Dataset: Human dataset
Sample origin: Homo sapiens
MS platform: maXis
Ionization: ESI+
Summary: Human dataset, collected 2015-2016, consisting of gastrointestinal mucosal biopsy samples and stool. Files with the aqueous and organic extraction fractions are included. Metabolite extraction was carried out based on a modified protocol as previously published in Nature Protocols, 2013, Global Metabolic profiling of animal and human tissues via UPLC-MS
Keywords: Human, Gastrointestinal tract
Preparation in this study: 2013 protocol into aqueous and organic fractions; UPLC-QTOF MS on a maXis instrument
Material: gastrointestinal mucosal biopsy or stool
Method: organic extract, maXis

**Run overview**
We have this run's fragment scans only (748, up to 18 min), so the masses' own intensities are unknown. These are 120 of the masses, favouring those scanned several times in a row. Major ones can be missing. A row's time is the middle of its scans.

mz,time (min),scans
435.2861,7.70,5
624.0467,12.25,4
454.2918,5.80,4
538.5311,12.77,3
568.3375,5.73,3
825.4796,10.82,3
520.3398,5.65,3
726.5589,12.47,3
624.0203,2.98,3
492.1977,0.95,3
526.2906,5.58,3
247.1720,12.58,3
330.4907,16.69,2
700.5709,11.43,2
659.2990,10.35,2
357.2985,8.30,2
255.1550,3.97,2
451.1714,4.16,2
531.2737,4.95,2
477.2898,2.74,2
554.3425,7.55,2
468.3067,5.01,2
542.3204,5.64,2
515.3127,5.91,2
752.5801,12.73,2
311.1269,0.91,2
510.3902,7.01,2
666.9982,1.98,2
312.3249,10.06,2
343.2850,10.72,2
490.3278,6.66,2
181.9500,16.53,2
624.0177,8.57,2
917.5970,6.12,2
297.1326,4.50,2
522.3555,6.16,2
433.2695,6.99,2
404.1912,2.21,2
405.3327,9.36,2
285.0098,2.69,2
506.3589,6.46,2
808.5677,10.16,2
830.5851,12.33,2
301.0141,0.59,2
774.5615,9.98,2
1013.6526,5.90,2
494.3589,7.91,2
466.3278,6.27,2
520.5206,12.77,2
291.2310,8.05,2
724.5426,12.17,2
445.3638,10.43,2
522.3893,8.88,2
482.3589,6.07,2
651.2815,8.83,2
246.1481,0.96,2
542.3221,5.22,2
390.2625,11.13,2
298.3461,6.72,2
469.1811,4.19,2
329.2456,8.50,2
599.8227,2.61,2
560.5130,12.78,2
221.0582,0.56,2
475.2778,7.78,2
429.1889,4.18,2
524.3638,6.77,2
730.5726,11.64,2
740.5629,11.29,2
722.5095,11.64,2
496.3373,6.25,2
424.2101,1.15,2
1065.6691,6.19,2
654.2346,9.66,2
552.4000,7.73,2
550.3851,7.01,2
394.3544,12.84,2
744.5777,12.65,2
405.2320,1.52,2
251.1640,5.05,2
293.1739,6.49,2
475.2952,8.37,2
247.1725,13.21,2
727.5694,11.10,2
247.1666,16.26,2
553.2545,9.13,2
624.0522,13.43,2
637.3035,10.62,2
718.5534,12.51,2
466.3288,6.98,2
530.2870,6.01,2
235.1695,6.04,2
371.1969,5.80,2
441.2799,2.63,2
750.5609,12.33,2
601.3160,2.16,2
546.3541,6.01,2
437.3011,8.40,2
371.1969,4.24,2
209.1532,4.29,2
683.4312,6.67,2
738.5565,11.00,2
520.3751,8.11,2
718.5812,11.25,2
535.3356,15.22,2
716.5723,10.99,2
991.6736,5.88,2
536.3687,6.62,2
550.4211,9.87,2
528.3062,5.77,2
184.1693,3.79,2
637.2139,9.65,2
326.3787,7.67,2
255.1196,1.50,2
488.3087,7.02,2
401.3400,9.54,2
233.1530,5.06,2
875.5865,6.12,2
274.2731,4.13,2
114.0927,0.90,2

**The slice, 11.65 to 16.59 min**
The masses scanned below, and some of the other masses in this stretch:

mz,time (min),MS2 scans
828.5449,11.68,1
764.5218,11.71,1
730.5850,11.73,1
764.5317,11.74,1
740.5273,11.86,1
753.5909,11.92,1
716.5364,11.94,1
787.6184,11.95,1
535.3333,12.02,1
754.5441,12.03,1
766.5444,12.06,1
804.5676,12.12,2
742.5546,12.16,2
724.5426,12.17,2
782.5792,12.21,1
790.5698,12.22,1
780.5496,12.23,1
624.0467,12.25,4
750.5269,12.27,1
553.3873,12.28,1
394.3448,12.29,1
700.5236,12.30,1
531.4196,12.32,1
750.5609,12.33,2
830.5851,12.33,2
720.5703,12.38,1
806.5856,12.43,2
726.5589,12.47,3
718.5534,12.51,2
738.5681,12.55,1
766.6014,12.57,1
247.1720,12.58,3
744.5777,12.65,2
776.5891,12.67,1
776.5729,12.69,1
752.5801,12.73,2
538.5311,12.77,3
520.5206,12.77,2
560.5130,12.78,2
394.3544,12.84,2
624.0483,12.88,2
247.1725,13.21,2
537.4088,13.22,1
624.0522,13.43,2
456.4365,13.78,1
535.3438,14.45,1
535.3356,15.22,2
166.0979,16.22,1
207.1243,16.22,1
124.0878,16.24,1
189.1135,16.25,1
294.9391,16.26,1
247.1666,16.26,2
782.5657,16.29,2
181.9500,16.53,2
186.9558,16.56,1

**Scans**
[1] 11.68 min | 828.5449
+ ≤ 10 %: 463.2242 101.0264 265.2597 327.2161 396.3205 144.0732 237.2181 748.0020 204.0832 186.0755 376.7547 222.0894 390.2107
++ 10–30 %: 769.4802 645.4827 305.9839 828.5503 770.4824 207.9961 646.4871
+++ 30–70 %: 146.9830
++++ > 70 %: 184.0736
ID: Composition C46H80NNaO8P+; not identified further. (p = 0.95). Likely class: Glycerophospholipids. A better scan would help confirm this.
Assigned peaks:
- 146.9830 = C2H5NaO4P+
- 204.0832 = C6H15NNaO5+
- 237.2181 = C14H30NaO+
- 769.4802 = C43H71NaO8P+
- 770.4824 = C43H72NaO8P+•
- 828.5503 = C46H80NNaO8P+ (precursor)

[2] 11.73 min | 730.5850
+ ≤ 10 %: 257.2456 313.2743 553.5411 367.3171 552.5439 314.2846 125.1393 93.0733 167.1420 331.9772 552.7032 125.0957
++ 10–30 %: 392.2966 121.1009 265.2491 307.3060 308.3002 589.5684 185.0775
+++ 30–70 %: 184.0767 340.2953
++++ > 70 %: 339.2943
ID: Mass differences fit C2H8NO4P to 589.5684. Small ions: 121.1009 C9H13+.

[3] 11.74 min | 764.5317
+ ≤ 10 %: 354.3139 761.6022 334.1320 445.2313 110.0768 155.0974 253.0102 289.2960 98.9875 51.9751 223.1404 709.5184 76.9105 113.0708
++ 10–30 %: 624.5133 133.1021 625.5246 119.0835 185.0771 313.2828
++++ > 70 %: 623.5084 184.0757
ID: Small ions: 133.1021 C10H13+, 113.0708 C5H9N2O+.

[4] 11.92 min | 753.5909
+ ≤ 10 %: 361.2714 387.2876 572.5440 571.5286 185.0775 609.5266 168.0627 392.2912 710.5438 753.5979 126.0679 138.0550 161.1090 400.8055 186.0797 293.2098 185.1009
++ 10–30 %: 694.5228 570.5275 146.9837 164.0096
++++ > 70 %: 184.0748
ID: Ion C43H82N2O6P+, likely [M+H-H2O]+ of C43H83N2O7P; structure open. (p = 0.76).
Assigned peaks:
- 138.0550 = C7H8NO2+
- 146.9837 = C4H4O4P+
- 293.2098 = C18H29O3+
- 392.2912 = C20H43NO4P+
- 570.5275 = C38H68NO2+
- 572.5440 = C38H70NO2+
- 694.5228 = C40H73NO6P+
- 753.5979 = C43H82N2O6P+ (precursor)

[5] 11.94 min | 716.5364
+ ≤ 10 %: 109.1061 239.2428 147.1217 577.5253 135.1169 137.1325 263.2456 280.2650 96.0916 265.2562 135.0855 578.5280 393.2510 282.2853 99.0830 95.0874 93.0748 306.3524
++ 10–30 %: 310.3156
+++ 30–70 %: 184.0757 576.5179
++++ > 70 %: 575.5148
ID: Small ions: 137.1325 C10H17+, 135.1169 C10H15+.

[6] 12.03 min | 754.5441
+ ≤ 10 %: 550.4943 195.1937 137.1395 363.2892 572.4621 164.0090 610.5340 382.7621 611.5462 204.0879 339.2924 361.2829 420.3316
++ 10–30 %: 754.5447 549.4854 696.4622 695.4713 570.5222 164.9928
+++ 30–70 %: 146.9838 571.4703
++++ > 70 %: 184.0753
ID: Mass differences fit C3H9N to 695.4713.

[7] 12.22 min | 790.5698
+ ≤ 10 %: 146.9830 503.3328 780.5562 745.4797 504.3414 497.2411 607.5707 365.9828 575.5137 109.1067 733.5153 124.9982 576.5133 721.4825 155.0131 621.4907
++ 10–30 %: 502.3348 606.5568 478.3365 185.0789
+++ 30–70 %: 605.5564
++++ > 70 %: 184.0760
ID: Ion formula probably C46H81NO7P+. (p = 0.78). Likely class: Glycerophospholipids.
Assigned peaks:
- 184.0760 = C12H10NO+
- 605.5564 = C42H71NO+•
- 621.4907 = C41H65O4+
- 733.5153 = C43H74O7P+

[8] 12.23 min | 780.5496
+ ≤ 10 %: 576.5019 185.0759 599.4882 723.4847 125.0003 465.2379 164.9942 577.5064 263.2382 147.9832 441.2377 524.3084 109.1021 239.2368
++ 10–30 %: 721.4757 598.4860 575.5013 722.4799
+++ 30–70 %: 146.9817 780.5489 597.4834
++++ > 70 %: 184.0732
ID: Ion formula probably C42H80NNaO8P+. (p = 0.62).
Assigned peaks:
- 146.9817 = C2H5NaO4P+
- 721.4757 = C39H71NaO8P+
- 780.5489 = C42H80NNaO8P+ (precursor)

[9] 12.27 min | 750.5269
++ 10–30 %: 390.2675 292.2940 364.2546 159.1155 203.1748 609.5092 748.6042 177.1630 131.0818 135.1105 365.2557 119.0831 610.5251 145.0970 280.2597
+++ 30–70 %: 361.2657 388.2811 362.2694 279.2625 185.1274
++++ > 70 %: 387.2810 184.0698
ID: Mass differences fit C2H8NO4P to 609.5092. Small ions: 145.0970 C6H13N2O2+.

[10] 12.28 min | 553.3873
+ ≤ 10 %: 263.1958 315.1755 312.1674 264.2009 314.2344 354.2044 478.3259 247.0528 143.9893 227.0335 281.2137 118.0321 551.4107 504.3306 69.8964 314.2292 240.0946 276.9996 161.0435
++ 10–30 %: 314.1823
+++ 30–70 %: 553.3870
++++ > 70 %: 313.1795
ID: Ion formula probably C30H58NaO5S+. (p = 0.71).
Ranked candidates for C30H58O5S [M+Na]+:
- Didodecyl 3,3'-sulphinylbispropionate, CCCCCCCCCCCCOC(=O)CC[S+]([O-])CCC(=O)OCCCCCCCCCCCC 0.26
- something else 0.74
Assigned peaks:
- 313.1795 = C15H30NaO3S+
- 553.3870 = C30H58NaO5S+ (precursor)

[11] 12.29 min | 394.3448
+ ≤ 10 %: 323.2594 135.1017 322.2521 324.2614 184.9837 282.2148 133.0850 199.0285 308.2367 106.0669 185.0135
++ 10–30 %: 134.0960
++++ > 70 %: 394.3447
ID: Ion C28H44N+, likely [M+H]+ of C28H43N; structure open. (p = 0.91).
Assigned peaks:
- 134.0960 = C9H12N+
- 322.2521 = C23H32N+
- 323.2594 = C23H33N+•
- 394.3447 = C28H44N+ (precursor)

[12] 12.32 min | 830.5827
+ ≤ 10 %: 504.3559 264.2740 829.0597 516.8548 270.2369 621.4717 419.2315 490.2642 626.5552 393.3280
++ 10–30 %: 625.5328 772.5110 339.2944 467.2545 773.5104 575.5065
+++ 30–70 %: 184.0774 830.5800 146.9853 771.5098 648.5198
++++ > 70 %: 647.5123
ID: Mass differences fit C3H9N to 771.5098.

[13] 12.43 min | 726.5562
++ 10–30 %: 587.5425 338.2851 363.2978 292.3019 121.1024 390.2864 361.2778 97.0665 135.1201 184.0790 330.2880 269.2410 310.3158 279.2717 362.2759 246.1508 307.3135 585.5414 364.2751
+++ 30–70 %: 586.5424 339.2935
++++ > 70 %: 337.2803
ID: Mass differences fit C2H8NO4P to 585.5414. Small ions: 121.1024 C9H13+.

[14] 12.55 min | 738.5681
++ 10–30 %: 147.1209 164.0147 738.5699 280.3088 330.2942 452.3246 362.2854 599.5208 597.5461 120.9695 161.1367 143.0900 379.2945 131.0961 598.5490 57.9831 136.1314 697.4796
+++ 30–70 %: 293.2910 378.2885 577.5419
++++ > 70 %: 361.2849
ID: Ion formula probably C43H80NO6S+. (p = 0.52).
Assigned peaks:
- 143.0900 = C8H15S+
- 147.1209 = C8H19S+
- 161.1367 = C9H21S+
- 577.5419 = C38H73OS+
- 598.5490 = C41H74S+•
- 599.5208 = C40H71OS+
- 738.5699 = C43H80NO6S+ (precursor)

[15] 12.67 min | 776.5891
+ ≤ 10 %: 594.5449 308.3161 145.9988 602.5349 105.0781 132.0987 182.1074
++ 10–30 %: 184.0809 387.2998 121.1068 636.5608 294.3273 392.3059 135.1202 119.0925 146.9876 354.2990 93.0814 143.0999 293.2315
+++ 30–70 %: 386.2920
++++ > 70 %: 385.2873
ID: Not annotated.

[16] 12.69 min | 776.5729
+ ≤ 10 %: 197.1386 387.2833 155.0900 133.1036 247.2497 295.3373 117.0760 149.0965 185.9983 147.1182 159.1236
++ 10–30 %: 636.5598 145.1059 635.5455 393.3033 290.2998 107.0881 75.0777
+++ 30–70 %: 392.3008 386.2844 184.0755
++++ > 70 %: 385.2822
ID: Small ions: 159.1236 C6H15N4O+.

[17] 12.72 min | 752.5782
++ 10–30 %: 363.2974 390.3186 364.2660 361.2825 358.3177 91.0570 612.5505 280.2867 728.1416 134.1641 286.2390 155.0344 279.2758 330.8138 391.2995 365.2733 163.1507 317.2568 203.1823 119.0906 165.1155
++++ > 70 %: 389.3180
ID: Ion formula probably C47H78NO6+.

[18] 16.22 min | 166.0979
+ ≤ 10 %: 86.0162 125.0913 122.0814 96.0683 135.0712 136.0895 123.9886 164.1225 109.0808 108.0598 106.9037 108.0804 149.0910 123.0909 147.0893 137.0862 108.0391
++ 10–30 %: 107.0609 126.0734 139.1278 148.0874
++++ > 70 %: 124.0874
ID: Ion C8H12N3O+, likely [M+H]+ of C8H11N3O; structure open. A better scan would help confirm this. (p = 0.86).
Assigned peaks:
- 107.0609 = C6H7N2+
- 108.0804 = C7H10N+
- 123.0909 = C7H11N2+
- 124.0874 = C6H10N3+
- 148.0874 = C8H10N3+

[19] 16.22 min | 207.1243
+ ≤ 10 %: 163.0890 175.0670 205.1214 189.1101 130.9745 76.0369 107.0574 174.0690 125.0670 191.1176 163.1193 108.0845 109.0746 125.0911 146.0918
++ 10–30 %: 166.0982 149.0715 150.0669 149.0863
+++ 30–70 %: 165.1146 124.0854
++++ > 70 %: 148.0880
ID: Ion C10H15N4O+, likely [M+H]+ of C10H14N4O; structure open. A better scan would help confirm this. (p = 0.71).
Assigned peaks:
- 148.0880 = C8H10N3+
- 149.0715 = C8H9N2O+
- 150.0669 = C7H8N3O+
- 165.1146 = C8H13N4+
- 166.0982 = C8H12N3O+

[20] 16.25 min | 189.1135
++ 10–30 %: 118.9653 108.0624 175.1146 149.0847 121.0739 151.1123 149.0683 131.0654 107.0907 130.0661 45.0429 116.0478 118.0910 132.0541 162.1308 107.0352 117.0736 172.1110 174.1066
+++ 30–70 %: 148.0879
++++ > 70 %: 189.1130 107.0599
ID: Comes out with scan 19, and together they fit one molecule, C10H14N4O, as [M+H]+ there and [M+H-H2O]+ here. That would make the ion C10H13N4+.

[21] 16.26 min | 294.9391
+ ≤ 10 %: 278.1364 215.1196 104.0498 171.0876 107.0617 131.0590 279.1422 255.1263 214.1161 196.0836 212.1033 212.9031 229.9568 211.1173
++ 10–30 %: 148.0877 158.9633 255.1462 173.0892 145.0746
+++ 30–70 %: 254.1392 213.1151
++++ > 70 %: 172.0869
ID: Likely salt cluster ion. A better scan would help confirm this. (p = 0.65)

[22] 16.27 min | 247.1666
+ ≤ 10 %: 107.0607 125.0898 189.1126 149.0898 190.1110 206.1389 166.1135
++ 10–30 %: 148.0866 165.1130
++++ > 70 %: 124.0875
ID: Ion formula probably C12H19N6+. (p = 0.74).
Assigned peaks:
- 107.0607 = C6H7N2+
- 124.0875 = C6H10N3+
- 148.0866 = C8H10N3+
- 165.1130 = C8H13N4+
- 189.1126 = C10H13N4+

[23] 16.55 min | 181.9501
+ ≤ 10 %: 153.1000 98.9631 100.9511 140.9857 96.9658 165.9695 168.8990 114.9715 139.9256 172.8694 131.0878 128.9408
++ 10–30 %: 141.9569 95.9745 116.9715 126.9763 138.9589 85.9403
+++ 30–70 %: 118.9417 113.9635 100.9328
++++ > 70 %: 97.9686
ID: Likely inorganic or metal-containing ion. A better scan would help confirm this. (p = 0.78)

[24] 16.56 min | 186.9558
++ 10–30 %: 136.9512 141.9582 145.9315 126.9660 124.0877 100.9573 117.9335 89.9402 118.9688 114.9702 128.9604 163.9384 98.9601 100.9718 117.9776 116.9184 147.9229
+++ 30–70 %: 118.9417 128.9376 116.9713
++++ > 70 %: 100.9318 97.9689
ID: Likely inorganic or metal-containing ion. A better scan would help confirm this. (p = 0.78)

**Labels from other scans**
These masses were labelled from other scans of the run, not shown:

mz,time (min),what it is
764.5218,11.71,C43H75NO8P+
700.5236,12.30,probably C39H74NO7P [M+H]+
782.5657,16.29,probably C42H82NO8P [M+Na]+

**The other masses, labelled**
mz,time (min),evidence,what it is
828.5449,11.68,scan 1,probably C46H80NNaO8P+
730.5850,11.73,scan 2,not assigned
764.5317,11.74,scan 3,not assigned
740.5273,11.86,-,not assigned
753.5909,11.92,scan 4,probably C43H83N2O7P [M+H-H2O]+
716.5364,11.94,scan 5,not assigned
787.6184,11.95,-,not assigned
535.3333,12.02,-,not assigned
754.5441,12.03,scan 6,not assigned
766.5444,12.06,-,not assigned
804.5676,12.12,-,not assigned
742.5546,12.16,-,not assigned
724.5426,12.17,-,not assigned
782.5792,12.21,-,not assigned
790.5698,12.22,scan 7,tentatively C46H81NO7P+
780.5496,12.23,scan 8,tentatively C42H80NNaO8P+
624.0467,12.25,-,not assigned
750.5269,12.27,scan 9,not assigned
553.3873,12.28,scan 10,tentatively C30H58NaO5S+
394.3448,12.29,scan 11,probably C28H43N [M+H]+
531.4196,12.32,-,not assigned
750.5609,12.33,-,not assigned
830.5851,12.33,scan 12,not assigned
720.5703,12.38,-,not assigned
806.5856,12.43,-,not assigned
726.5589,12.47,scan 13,not assigned
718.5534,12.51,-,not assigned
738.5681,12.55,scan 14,tentatively C43H80NO6S+
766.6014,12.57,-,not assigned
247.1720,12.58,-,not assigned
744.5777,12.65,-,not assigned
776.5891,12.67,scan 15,not assigned
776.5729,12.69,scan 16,not assigned
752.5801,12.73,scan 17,tentatively C47H78NO6+
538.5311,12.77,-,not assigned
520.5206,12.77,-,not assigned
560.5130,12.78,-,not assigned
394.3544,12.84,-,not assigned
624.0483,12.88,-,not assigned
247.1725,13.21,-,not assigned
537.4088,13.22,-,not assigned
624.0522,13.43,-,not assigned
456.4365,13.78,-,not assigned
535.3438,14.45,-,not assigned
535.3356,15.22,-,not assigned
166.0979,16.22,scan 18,probably C8H11N3O [M+H]+
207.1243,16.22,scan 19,probably C10H14N4O [M+H]+
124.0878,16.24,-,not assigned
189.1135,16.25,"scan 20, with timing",probably [M+H-H2O]+ of the molecule that gives 207.1243 (C10H14N4O)
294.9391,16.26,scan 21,probably a salt cluster ion
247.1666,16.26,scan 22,tentatively C12H19N6+
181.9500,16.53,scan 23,probably an inorganic or metal-containing ion
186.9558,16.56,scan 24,probably an inorganic or metal-containing ion

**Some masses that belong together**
- At 16.22 min, 2 masses probably come from one molecule, C10H14N4O: 207.1243 [M+H]+ and 189.1135 [M+H-H2O]+.